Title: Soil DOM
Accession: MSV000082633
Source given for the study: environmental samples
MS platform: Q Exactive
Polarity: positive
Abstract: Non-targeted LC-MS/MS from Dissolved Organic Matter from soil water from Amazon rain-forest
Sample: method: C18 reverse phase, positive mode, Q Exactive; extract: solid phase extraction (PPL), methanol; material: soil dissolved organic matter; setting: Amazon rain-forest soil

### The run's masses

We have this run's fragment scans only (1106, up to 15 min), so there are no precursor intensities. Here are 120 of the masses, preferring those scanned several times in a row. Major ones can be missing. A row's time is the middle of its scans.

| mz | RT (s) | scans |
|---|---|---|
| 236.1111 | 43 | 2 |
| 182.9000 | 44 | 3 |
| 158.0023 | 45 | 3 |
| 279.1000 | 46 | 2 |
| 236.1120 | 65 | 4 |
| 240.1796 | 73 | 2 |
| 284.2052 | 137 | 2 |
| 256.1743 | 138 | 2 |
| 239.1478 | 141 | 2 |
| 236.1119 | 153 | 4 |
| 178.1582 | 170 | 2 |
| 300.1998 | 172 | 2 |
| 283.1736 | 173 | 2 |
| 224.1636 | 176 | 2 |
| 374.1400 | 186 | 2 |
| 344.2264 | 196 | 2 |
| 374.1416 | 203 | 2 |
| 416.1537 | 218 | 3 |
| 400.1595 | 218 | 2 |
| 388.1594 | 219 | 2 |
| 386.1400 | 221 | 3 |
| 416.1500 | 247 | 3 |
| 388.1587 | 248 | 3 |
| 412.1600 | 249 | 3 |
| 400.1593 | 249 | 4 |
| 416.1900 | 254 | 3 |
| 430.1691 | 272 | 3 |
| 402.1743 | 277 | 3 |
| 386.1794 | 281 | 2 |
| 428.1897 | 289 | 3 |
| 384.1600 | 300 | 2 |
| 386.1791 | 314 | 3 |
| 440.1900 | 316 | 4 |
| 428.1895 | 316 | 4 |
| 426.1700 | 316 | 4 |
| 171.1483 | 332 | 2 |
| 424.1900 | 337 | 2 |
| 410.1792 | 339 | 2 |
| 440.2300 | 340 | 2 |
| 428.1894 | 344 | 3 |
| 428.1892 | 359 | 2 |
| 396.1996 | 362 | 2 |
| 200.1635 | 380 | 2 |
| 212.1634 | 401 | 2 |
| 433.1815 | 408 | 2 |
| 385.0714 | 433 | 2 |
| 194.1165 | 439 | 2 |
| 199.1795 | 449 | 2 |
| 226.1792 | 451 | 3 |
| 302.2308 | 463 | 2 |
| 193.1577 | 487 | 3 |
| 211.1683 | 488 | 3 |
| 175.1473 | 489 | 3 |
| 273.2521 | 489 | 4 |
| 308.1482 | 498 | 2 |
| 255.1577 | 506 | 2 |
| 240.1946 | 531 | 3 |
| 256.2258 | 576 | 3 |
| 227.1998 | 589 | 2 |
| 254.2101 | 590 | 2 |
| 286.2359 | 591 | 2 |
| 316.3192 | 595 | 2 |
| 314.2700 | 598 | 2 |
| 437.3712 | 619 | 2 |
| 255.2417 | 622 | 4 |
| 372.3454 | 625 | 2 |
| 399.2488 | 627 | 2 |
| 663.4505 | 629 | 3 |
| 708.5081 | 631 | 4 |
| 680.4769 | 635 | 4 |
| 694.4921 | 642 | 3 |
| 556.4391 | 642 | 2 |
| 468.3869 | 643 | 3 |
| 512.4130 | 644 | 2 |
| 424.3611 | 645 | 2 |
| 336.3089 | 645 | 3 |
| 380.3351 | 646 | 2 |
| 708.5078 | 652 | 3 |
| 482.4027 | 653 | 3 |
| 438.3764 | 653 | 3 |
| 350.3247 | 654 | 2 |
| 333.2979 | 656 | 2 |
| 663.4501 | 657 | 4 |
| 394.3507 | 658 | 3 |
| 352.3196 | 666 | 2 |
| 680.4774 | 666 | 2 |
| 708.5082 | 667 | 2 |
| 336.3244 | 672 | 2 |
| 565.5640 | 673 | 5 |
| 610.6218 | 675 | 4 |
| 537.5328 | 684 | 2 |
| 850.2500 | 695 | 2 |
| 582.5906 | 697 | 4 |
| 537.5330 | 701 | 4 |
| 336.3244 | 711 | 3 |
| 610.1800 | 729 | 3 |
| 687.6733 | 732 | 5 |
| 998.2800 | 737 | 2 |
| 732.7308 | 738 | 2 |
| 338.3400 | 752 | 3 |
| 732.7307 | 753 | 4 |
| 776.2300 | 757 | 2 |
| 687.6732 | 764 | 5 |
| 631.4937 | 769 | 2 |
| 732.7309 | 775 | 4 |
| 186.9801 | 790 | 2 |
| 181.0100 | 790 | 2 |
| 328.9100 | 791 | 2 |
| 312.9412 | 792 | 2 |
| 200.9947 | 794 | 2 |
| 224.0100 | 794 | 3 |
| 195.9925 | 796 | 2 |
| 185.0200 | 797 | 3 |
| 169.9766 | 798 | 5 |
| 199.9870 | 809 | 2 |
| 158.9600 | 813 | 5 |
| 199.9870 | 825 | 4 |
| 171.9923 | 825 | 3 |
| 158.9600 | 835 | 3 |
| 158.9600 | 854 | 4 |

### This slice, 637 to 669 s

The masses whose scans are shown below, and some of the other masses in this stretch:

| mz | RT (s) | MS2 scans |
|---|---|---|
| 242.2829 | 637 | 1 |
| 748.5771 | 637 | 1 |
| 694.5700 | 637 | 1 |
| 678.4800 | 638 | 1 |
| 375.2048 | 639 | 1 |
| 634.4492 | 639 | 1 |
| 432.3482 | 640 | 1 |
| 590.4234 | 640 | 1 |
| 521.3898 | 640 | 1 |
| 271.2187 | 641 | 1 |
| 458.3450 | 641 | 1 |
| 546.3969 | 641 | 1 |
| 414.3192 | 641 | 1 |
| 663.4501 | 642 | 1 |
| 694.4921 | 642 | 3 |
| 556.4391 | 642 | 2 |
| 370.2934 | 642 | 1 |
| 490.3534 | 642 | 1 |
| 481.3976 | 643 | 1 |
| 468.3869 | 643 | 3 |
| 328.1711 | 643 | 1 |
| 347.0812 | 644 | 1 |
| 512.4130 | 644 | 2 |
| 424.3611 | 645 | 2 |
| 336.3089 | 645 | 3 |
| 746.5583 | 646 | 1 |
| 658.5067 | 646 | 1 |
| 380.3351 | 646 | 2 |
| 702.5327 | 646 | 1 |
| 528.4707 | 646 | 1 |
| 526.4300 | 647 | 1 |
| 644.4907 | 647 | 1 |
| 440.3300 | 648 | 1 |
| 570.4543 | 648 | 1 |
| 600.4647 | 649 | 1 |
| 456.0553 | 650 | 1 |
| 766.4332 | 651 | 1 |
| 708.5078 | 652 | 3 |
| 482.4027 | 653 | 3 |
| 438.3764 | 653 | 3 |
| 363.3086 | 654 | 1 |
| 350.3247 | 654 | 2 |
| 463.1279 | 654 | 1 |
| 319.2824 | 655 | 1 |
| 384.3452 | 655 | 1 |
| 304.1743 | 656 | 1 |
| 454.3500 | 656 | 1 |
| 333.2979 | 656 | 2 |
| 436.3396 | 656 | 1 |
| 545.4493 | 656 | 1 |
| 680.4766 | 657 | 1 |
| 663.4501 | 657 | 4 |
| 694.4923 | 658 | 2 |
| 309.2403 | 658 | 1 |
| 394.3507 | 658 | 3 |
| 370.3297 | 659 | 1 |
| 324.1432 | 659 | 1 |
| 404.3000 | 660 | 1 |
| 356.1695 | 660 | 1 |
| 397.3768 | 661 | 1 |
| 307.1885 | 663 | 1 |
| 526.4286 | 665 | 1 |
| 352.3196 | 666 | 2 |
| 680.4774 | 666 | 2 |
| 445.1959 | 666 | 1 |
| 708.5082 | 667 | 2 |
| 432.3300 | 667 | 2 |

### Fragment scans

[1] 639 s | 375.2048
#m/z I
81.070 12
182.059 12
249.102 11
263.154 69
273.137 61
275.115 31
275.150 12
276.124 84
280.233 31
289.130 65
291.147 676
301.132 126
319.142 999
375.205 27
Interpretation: Likely formula C24H26N2O2 ([M+H]+, ion C24H27N2O2+). Confidence 0.76.
Peak formulas, by exact mass: 375.205 = C24H27N2O2+ (precursor) | 319.142 = C20H19N2O2+ loss of C4H8 | 301.132 = C20H17N2O+ loss of C4H10O | 291.147 = C19H19N2O+ loss of C5H8O | 273.137 = C19H17N2+ | 263.154 = C18H19N2+

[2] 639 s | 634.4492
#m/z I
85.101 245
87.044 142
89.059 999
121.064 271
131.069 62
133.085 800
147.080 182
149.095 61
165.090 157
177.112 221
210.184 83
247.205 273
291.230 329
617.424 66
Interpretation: Tentative: Nonoxynol-9 (C33H60O10, [M+NH4]+), CCCCCCCCCc1ccc(OCCOCCOCCOCCOCCOCCOCCOCCOCCO)cc1, or a close isomer.
Peak formulas, by exact mass: 617.424 = C33H61O10+ loss of NH3 | 291.230 = C19H31O2+ | 247.205 = C17H27O+ | 177.112 = C8H17O4+ | 165.090 = C10H13O2+ | 149.095 = C10H13O+ | 147.080 = C10H11O+ | 133.085 = C6H13O3+ | 131.069 = C6H11O3+ | 121.064 = C8H9O+ | 89.059 = C4H9O2+ | 87.044 = C4H7O2+ | 85.101 = C6H13+

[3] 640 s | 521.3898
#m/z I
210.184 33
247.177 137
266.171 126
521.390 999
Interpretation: Ion formula probably C28H54N2NaO5+. Confidence 0.53.
Peak formulas, by exact mass: 521.390 = C28H54N2NaO5+ (precursor) | 266.171 = C13H25NNaO3+ | 247.177 = C13H24N2NaO+ | 210.184 = C13H24NO+

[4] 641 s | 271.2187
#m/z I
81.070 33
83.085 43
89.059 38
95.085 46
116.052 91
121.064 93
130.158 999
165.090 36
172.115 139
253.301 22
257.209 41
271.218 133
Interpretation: Likely formula C15H30N2S ([M+H]+, ion C15H31N2S+). Confidence 0.98.
Ranked candidates for C15H30N2S [M+H]+: 36% 1,1-dibutyl-3-cyclohexylthiourea, CCCCN(CCCC)C(=S)NC1CCCCC1 | 15% 3-cyclohexyl-1,1-bis(2-methylpropyl)thiourea, CC(C)CN(CC(C)C)C(=S)NC1CCCCC1 | 49% none of these
Peak formulas, by exact mass: 271.218 = C15H31N2S+ (precursor) | 172.115 = C9H18NS+ loss of C6H13N | 130.158 = C8H20N+ | 116.052 = C5H10NS+ | 95.085 = C7H11+ | 83.085 = C6H11+

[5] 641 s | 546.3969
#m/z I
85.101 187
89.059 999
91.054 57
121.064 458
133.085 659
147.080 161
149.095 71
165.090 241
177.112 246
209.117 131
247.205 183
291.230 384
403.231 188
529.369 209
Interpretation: Tentatively CCCCCCCCCc1ccc(OCCOCCOCCOCCOCCOCCOCCO)cc1 or a related isomer (C29H52O8, [M+NH4]+). Confidence 0.52. Likely class: Benzene and substituted derivatives.
Ranked candidates for C29H52O8 [M+NH4]+: 22% CCCCCCCCCc1ccc(OCCOCCOCCOCCOCCOCCOCCO)cc1 | 18% CCCCCCC(C)(C)c1ccc(OCCOCCOCCOCCOCCOCCOCCO)cc1 | 60% none of these
Peak formulas, by exact mass: 403.231 = C20H35O8+ | 291.230 = C19H31O2+ | 247.205 = C17H27O+ | 209.117 = C12H17O3+ | 165.090 = C10H13O2+ | 149.095 = C10H13O+ | 147.080 = C10H11O+ | 121.064 = C8H9O+ | 91.054 = C7H7+ | 85.101 = C6H13+

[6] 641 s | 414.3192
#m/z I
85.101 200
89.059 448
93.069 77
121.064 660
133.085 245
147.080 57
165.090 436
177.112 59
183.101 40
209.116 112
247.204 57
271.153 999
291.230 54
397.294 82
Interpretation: Likely formula C23H40O5 ([M+NH4]+, ion C23H44NO5+). Confidence 1.00.
Peak formulas, by exact mass: 397.294 = C23H41O5+ loss of NH3 | 271.153 = C14H23O5+ | 209.116 = C12H17O3+ | 165.090 = C10H13O2+ | 147.080 = C10H11O+ | 121.064 = C8H9O+ | 93.069 = C7H9+ | 85.101 = C6H13+

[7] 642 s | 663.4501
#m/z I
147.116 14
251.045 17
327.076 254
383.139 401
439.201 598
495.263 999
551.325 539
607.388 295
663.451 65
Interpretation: C42H63O4P, seen as [M+H]+. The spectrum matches Tris(2,4-di-tert-butylphenyl)phosphate, c1cc(OP(=O)(Oc2ccc(C(C)(C)C)cc2C(C)(C)C)Oc2ccc(C(C)(C)C)cc2C(C)(C)C)c(C(C)(C)C)cc1C(C)(C)C (MSI level 2).
Peak formulas, by exact mass: 663.451 = C42H64O4P+ (precursor) | 607.388 = C38H56O4P+ loss of C4H8 | 551.325 = C34H48O4P+ | 495.263 = C30H40O4P+ | 439.201 = C26H32O4P+ | 383.139 = C22H24O4P+

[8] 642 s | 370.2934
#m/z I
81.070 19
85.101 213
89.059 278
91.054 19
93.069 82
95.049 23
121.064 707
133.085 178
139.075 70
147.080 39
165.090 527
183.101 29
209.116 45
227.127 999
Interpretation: Likely formula C21H36O4 ([M+NH4]+, ion C21H40NO4+). Confidence 0.99. Likely class: Phenol ethers.
Ranked candidates for C21H36O4 [M+NH4]+: 29% CCCCCCC(C)(C)c1ccc(OCCOCCOCCO)cc1 | 71% none of these
Peak formulas, by exact mass: 227.127 = C12H19O4+ | 165.090 = C10H13O2+ | 139.075 = C8H11O2+ | 121.064 = C8H9O+ | 93.069 = C7H9+ | 85.101 = C6H13+

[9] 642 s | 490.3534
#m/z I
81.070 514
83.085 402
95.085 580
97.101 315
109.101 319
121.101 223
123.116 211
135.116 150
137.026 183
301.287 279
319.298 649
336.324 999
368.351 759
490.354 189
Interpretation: Tentative formulas, best first: C26H52NO5S+ 0.72. If C26H52NO5S+: assigned product ions: 368.351 C23H46NO2+, 336.324 C22H42NO+, 319.298 C22H39O+, 137.026 C4H9O3S+, 135.116 C10H15+, 123.116 C9H15+, 121.101 C9H13+, 109.101 C8H13+, 97.101 C7H13+, 95.085 C7H11+, 83.085 C6H11+, 81.070 C6H9+. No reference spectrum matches.

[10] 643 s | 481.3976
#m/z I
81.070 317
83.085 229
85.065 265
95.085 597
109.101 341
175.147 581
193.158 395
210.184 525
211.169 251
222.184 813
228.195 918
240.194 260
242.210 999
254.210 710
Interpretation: Tentative formulas, best first: C28H53N2O4+ 0.87. If C28H53N2O4+: fragments: 254.210 C15H28NO2+, 242.210 C14H28NO2+, 240.194 C14H26NO2+, 228.195 C13H26NO2+, 222.184 C14H24NO+, 211.169 C13H23O2+, 210.184 C13H24NO+, 193.158 C13H21O+, 175.147 C13H19+, 109.101 C8H13+, 95.085 C7H11+, 85.065 C5H9O+, 83.085 C6H11+, 81.070 C6H9+. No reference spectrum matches.

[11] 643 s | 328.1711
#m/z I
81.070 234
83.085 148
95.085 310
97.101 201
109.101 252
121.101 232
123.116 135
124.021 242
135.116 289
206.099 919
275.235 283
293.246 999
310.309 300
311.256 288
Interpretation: Fragments with one fitting formula: 135.116 C10H15+, 123.116 C9H15+, 121.101 C9H13+, 109.101 C8H13+, 97.101 C7H13+, 95.085 C7H11+, 83.085 C6H11+, 81.070 C6H9+. No formula scored well. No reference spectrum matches.

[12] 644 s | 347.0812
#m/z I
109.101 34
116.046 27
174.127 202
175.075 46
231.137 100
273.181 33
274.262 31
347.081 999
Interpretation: Fragments with one fitting formula: 109.101 C8H13+. No formula scored well. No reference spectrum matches.

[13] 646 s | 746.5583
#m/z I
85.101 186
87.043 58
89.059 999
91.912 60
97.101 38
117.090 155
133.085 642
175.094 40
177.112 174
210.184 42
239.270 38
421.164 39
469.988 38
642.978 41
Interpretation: Likely formula C37H76O13 ([M+NH4]+, ion C37H80NO13+). Confidence 0.75.
Ranked candidates for C37H76O13 [M+NH4]+: 37% CCCCCCCCCCCCCOCCOCCOCCOCCOCCOCCOCCOCCOCCOCCOCCOCCO | 4% CC(C)CCCCCCCCCCOCCOCCOCCOCCOCCOCCOCCOCCOCCOCCOCCOCCO | 59% none of these
Peak formulas, by exact mass: 210.184 = C13H24NO+ | 177.112 = C8H17O4+ | 133.085 = C6H13O3+ | 117.090 = C6H13O2+ | 89.059 = C4H9O2+ | 87.043 = C4H7O2+ | 85.101 = C6H13+

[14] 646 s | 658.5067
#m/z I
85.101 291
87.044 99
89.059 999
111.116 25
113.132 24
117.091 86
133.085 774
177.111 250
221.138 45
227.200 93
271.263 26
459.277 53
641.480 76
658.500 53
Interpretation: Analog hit: Polidocanol | CCCCCCCCCCCCOCCOCCOCCOCCOCCOCCOCCOCCOCCO | [M+NH4]+ | delta +58.0419 | +C3H6O. Likely C33H68O11, observed as [M+NH4]+. The link is tentative.
Peak formulas, by exact mass: 658.500 = C33H72NO11+ (precursor) | 641.480 = C33H69O11+ loss of NH3 | 271.263 = C17H35O2+ | 221.138 = C10H21O5+ | 177.111 = C8H17O4+ | 133.085 = C6H13O3+ | 117.091 = C6H13O2+ | 113.132 = C8H17+ | 111.116 = C8H15+ | 89.059 = C4H9O2+ | 87.044 = C4H7O2+ | 85.101 = C6H13+

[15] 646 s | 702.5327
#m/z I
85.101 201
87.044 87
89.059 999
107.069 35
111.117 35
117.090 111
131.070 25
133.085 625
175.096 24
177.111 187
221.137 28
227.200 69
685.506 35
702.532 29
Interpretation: Likely formula C35H72O12 ([M+NH4]+, ion C35H76NO12+). Confidence 0.91. Likely class: Organooxygen compounds.
Peak formulas, by exact mass: 702.532 = C35H76NO12+ (precursor) | 227.200 = C14H27O2+ | 177.111 = C8H17O4+ | 133.085 = C6H13O3+ | 117.090 = C6H13O2+ | 89.059 = C4H9O2+ | 87.044 = C4H7O2+ | 85.101 = C6H13+

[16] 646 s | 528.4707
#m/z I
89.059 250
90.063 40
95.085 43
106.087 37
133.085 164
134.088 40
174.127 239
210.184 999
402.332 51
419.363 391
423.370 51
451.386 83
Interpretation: Fragments with one fitting formula: 174.127 C12H16N+, 133.085 C6H13O3+, 89.059 C4H9O2+. No formula scored well. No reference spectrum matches.

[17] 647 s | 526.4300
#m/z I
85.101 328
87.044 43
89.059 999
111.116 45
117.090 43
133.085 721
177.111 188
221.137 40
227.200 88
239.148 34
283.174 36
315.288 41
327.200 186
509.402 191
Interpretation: Likely formula C27H56O8 ([M+NH4]+, ion C27H60NO8+). Confidence 0.96. Likely class: Organooxygen compounds.
Ranked candidates for C27H56O8 [M+NH4]+: 19% CCCCCCCCCCCCCOCCOCCOCCOCCOCCOCCOCCO | 10% CCCCCCCCCCCC(C)OCCOCCOCCOCCOCCOCCOCCO (in silico) | 71% none of these
Peak formulas, by exact mass: 509.402 = C27H57O8+ loss of NH3 | 327.200 = C14H31O8+ | 227.200 = C14H27O2+ | 117.090 = C6H13O2+ | 111.116 = C8H15+ | 87.044 = C4H7O2+ | 85.101 = C6H13+

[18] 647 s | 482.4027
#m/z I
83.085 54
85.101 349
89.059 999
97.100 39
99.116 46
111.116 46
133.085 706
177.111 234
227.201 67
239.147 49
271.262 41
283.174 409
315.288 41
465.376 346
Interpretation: Likely formula C25H52O7 ([M+NH4]+, ion C25H56NO7+). Confidence 0.99. Likely class: Organooxygen compounds.
Peak formulas, by exact mass: 465.376 = C25H53O7+ loss of NH3 | 283.174 = C12H27O7+ | 239.147 = C10H23O6+ | 111.116 = C8H15+ | 99.116 = C7H15+ | 85.101 = C6H13+ | 83.085 = C6H11+

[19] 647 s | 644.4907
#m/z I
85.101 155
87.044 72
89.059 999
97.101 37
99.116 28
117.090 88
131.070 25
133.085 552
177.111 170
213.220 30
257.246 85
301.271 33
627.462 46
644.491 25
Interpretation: Tentatively CCCCCCCCCCCCOCCOCCOCCOCCOCCOCCOCCOCCOCCOCCO or a related isomer (C32H66O11, [M+NH4]+). Confidence 0.67. Likely class: Organooxygen compounds.
Peak formulas, by exact mass: 644.491 = C32H70NO11+ (precursor) | 257.246 = C16H33O2+ | 177.111 = C8H17O4+ | 133.085 = C6H13O3+ | 117.090 = C6H13O2+ | 89.059 = C4H9O2+ | 87.044 = C4H7O2+ | 85.101 = C6H13+

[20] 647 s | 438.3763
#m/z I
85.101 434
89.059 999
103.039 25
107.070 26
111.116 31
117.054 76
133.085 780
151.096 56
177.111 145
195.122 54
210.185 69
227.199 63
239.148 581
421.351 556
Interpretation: Likely formula C23H48O6 ([M+NH4]+, ion C23H52NO6+). Confidence 0.98.
Peak formulas, by exact mass: 421.351 = C23H49O6+ loss of NH3 | 239.148 = C10H23O6+ | 227.199 = C14H27O2+ | 210.185 = C13H24NO+ | 195.122 = C8H19O5+ | 151.096 = C6H15O4+ | 117.054 = C5H9O3+ | 85.101 = C6H13+

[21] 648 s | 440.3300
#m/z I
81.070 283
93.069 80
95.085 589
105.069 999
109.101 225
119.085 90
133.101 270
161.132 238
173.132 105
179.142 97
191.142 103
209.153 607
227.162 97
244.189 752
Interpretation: Fragments with one fitting formula: 173.132 C13H17+, 161.132 C12H17+, 133.101 C10H13+, 119.085 C9H11+, 109.101 C8H13+, 105.069 C8H9+, 95.085 C7H11+, 93.069 C7H9+, 81.070 C6H9+. No formula scored well. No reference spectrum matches.

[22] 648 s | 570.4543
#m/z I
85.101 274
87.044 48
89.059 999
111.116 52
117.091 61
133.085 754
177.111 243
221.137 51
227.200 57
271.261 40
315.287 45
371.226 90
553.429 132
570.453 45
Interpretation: Likely formula C29H60O9 ([M+NH4]+, ion C29H64NO9+). Confidence 0.97. Likely class: Organooxygen compounds.
Ranked candidates for C29H60O9 [M+NH4]+: 24% CCCCCCCCCCCCCOCCOCCOCCOCCOCCOCCOCCOCCO | 4% CCCCCCCCCCCCOCCOCCOCCOCCOCCOCCOCCOCCOC | 3% CC(C)CCCCCCCCCCOCCOCCOCCOCCOCCOCCOCCOCCO | 69% none of these
Peak formulas, by exact mass: 570.453 = C29H64NO9+ (precursor) | 553.429 = C29H61O9+ loss of NH3 | 371.226 = C16H35O9+ | 271.261 = C17H35O2+ | 227.200 = C14H27O2+ | 221.137 = C10H21O5+ | 177.111 = C8H17O4+ | 133.085 = C6H13O3+ | 117.091 = C6H13O2+ | 111.116 = C8H15+ | 89.059 = C4H9O2+ | 87.044 = C4H7O2+ | 85.101 = C6H13+

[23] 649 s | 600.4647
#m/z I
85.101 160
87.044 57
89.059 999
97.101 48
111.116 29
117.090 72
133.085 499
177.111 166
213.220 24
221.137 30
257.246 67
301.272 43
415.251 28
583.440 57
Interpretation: Tentatively CCCCCCCCCCOCC(C)OCC(C)OCCOCCOCCOCCOCCOCCOCCO or a related isomer (C30H62O10, [M+NH4]+). Confidence 0.50. Likely class: Organooxygen compounds.
Peak formulas, by exact mass: 583.440 = C30H63O10+ loss of NH3 | 301.272 = C18H37O3+ | 257.246 = C16H33O2+ | 177.111 = C8H17O4+ | 133.085 = C6H13O3+ | 117.090 = C6H13O2+ | 97.101 = C7H13+ | 89.059 = C4H9O2+ | 87.044 = C4H7O2+ | 85.101 = C6H13+

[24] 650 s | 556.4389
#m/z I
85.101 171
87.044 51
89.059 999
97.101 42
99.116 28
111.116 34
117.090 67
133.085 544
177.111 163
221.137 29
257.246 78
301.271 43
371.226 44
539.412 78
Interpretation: Tentatively Octaethylene glycol monododecyl ether, CCCCCCCCCCCCOCCOCCOCCOCCOCCOCCOCCOCCO or a related isomer (C28H58O9, [M+NH4]+). Confidence 0.58. Likely class: Organooxygen compounds.
Peak formulas, by exact mass: 539.412 = C28H59O9+ loss of NH3 | 371.226 = C16H35O9+ | 257.246 = C16H33O2+ | 177.111 = C8H17O4+ | 133.085 = C6H13O3+ | 117.090 = C6H13O2+ | 97.101 = C7H13+ | 89.059 = C4H9O2+ | 87.044 = C4H7O2+ | 85.101 = C6H13+

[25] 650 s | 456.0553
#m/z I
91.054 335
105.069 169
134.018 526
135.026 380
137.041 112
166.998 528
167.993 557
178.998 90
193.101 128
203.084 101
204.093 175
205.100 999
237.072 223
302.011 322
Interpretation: Tentative formulas, best first: C22H18NO6S2+ 0.62. The first would be C22H17NO6S2 as [M+H]+. If C22H18NO6S2+: assigned ions: 302.011 C14H8NO5S+, 237.072 C16H13S+, 205.100 C16H13+, 203.084 C16H11+, 193.101 C15H13+, 137.041 C8H9S+, 135.026 C8H7S+, 105.069 C8H9+, 91.054 C7H7+. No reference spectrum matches.

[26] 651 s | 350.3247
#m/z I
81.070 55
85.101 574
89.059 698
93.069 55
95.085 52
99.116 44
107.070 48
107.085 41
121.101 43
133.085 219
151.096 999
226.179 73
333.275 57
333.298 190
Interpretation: Tentatively 2-[2-(2-tridecoxyethoxy)ethoxy]ethanol, CCCCCCCCCCCCCOCCOCCOCCO or a related isomer (C19H40O4, [M+NH4]+). Confidence 0.56. Likely class: Organooxygen compounds.
Peak formulas, by exact mass: 333.298 = C19H41O4+ loss of NH3 | 151.096 = C6H15O4+ | 121.101 = C9H13+ | 107.085 = C8H11+ | 107.070 = C4H11O3+ | 99.116 = C7H15+ | 95.085 = C7H11+ | 93.069 = C7H9+ | 85.101 = C6H13+ | 81.070 = C6H9+

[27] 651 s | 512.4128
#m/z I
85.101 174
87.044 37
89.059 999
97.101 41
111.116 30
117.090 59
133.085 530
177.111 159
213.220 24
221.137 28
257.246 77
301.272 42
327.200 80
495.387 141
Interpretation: Likely Dodecylheptaglycol, CCCCCCCCCCCCOCCOCCOCCOCCOCCOCCOCCO or a close isomer (C26H54O8, [M+NH4]+). Confidence 0.70. Likely class: Organooxygen compounds.
Peak formulas, by exact mass: 495.387 = C26H55O8+ loss of NH3 | 327.200 = C14H31O8+ | 257.246 = C16H33O2+ | 177.111 = C8H17O4+ | 133.085 = C6H13O3+ | 117.090 = C6H13O2+ | 97.101 = C7H13+ | 89.059 = C4H9O2+ | 85.101 = C6H13+

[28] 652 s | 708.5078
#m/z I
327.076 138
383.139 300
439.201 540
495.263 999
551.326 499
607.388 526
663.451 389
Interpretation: Losses from the precursor: C2H7N to 663.451. Tentative formulas, best first: C44H71NO4P+ 0.15. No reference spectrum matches.

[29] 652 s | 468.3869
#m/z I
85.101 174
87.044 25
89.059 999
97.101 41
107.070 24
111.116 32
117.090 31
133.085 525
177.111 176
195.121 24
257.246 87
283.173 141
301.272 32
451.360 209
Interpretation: Likely formula C24H50O7 ([M+NH4]+, ion C24H54NO7+). Confidence 0.82. Likely class: Organooxygen compounds.
Ranked candidates for C24H50O7 [M+NH4]+: 38% Hexaethylene glycol monododecyl ether, CCCCCCCCCCCCOCCOCCOCCOCCOCCOCCO | 5% CCCCCCCCCCC(C)OCCOCCOCCOCCOCCOCCO (in silico) | 57% none of these
Peak formulas, by exact mass: 451.360 = C24H51O7+ loss of NH3 | 283.173 = C12H27O7+ | 257.246 = C16H33O2+ | 97.101 = C7H13+ | 85.101 = C6H13+

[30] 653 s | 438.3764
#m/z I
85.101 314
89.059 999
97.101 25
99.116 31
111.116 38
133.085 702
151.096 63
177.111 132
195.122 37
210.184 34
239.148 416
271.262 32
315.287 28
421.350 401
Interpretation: Likely formula C23H48O6 ([M+NH4]+, ion C23H52NO6+). Confidence 0.99. Likely class: Organooxygen compounds.
Peak formulas, by exact mass: 421.350 = C23H49O6+ loss of NH3 | 239.148 = C10H23O6+ | 151.096 = C6H15O4+ | 85.101 = C6H13+

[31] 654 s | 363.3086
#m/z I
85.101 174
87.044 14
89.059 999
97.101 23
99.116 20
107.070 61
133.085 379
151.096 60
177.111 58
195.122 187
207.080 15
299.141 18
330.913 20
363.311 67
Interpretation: Composition C20H43O5+; not identified further. Confidence 1.00. Likely class: Organooxygen compounds.
Peak formulas, by exact mass: 363.311 = C20H43O5+ (precursor) | 195.122 = C8H19O5+ | 151.096 = C6H15O4+ | 107.070 = C4H11O3+ | 85.101 = C6H13+

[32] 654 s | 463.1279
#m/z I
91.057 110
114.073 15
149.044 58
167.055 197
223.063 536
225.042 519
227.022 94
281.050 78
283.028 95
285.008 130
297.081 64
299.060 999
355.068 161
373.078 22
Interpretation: Likely siloxane background ion. Confidence 0.92.

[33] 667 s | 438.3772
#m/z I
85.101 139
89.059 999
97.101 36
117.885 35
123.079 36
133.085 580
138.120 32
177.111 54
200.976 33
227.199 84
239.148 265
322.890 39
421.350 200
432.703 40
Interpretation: Likely formula C23H48O6 ([M+NH4]+, ion C23H52NO6+). Confidence 0.96. Likely class: Organooxygen compounds.
Peak formulas, by exact mass: 421.350 = C23H49O6+ loss of NH3 | 239.148 = C10H23O6+ | 227.199 = C14H27O2+ | 85.101 = C6H13+

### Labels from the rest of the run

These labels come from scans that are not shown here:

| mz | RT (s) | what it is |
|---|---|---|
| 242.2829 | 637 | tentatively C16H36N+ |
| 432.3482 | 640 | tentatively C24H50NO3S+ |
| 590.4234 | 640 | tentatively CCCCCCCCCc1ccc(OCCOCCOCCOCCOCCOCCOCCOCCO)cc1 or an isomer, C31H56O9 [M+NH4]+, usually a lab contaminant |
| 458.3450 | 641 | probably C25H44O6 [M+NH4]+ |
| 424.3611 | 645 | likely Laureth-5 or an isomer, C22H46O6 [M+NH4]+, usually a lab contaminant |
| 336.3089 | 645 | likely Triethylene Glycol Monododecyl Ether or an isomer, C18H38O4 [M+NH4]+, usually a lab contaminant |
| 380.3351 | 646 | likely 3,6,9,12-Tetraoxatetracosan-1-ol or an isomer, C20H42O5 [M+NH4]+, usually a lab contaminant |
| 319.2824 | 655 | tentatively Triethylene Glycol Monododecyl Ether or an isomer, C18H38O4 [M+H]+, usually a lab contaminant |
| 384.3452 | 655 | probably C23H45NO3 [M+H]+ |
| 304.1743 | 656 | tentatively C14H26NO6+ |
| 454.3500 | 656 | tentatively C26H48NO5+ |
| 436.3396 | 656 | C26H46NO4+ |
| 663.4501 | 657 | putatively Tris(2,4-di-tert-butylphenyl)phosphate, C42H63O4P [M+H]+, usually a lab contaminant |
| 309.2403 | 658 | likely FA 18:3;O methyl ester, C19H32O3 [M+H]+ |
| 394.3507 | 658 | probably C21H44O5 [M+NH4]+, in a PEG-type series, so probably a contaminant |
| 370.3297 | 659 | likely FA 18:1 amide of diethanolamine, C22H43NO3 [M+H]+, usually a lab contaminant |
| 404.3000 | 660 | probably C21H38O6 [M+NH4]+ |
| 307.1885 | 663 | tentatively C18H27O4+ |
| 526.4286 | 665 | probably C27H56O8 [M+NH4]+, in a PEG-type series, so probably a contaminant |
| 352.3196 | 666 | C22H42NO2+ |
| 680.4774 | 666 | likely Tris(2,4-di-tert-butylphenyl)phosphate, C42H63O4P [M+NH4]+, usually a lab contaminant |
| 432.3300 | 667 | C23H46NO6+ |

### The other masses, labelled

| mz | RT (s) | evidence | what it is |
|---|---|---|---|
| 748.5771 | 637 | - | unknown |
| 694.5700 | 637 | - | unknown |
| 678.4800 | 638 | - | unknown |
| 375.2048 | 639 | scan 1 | probably C24H26N2O2 [M+H]+ |
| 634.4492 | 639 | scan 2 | tentatively Nonoxynol-9 or an isomer, C33H60O10 [M+NH4]+, usually a lab contaminant |
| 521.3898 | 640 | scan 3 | tentatively C28H54N2NaO5+ |
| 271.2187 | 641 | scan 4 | probably C15H30N2S [M+H]+ |
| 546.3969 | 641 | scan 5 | tentatively CCCCCCCCCc1ccc(OCCOCCOCCOCCOCCOCCOCCO)cc1 or an isomer, C29H52O8 [M+NH4]+, usually a lab contaminant |
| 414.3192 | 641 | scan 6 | probably C23H40O5 [M+NH4]+ |
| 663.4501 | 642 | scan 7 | putatively Tris(2,4-di-tert-butylphenyl)phosphate, C42H63O4P [M+H]+, usually a lab contaminant |
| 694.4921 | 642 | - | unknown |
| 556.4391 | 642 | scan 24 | tentatively Octaethylene glycol monododecyl ether or an isomer, C28H58O9 [M+NH4]+, usually a lab contaminant |
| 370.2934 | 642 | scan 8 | probably C21H36O4 [M+NH4]+ |
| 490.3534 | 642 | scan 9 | unknown |
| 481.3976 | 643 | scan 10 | unknown |
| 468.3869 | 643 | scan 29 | probably C24H50O7 [M+NH4]+, in a PEG-type series, so probably a contaminant |
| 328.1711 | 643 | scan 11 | unknown |
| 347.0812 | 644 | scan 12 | unknown |
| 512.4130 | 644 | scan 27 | likely Dodecylheptaglycol or an isomer, C26H54O8 [M+NH4]+, usually a lab contaminant |
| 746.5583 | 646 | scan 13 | probably C37H76O13 [M+NH4]+ |
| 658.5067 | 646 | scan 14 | probably C33H68O11 [M+NH4]+ |
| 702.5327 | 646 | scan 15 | probably C35H72O12 [M+NH4]+ |
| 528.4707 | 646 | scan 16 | unknown |
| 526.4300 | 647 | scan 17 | probably C27H56O8 [M+NH4]+, in a PEG-type series, so probably a contaminant |
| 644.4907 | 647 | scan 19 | tentatively CCCCCCCCCCCCOCCOCCOCCOCCOCCOCCOCCOCCOCCOCCO or an isomer, C32H66O11 [M+NH4]+, usually a lab contaminant |
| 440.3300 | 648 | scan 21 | unknown |
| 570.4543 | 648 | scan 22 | probably C29H60O9 [M+NH4]+, in a PEG-type series, so probably a contaminant |
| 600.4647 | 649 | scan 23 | tentatively CCCCCCCCCCOCC(C)OCC(C)OCCOCCOCCOCCOCCOCCOCCO or an isomer, C30H62O10 [M+NH4]+, usually a lab contaminant |
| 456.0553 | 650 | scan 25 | unknown |
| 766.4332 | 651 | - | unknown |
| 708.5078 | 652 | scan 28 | unknown |
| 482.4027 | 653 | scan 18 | probably C25H52O7 [M+NH4]+, in a PEG-type series, so probably a contaminant |
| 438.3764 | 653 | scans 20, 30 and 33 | probably C23H48O6 [M+NH4]+, in a PEG-type series, so probably a contaminant |
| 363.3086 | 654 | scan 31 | C20H43O5+ |
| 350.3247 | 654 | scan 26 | tentatively 2-[2-(2-tridecoxyethoxy)ethoxy]ethanol or an isomer, C19H40O4 [M+NH4]+, usually a lab contaminant |
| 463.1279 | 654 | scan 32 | probably a siloxane background ion |
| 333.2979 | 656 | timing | probably [M+H]+ of the molecule that gives 350.3247 (tentatively 2-[2-(2-tridecoxyethoxy)ethoxy]ethanol or an isomer), usually a lab contaminant |
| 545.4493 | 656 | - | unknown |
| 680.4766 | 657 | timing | probably [M+NH4]+ of the molecule that gives 663.4501 (putatively Tris(2,4-di-tert-butylphenyl)phosphate), usually a lab contaminant |
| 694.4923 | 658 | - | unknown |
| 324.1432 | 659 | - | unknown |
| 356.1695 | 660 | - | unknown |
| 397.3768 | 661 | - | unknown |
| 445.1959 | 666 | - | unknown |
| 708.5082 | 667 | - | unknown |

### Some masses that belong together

- At 654 s, 2 masses probably come from one molecule, tentatively 2-[2-(2-tridecoxyethoxy)ethoxy]ethanol or an isomer (C19H40O4), usually a lab contaminant: 350.3247 [M+NH4]+ and 333.2979 [M+H]+.
- At 657 s, 2 masses probably come from one molecule, putatively Tris(2,4-di-tert-butylphenyl)phosphate (C42H63O4P), usually a lab contaminant: 663.4501 [M+H]+ and 680.4766 [M+NH4]+.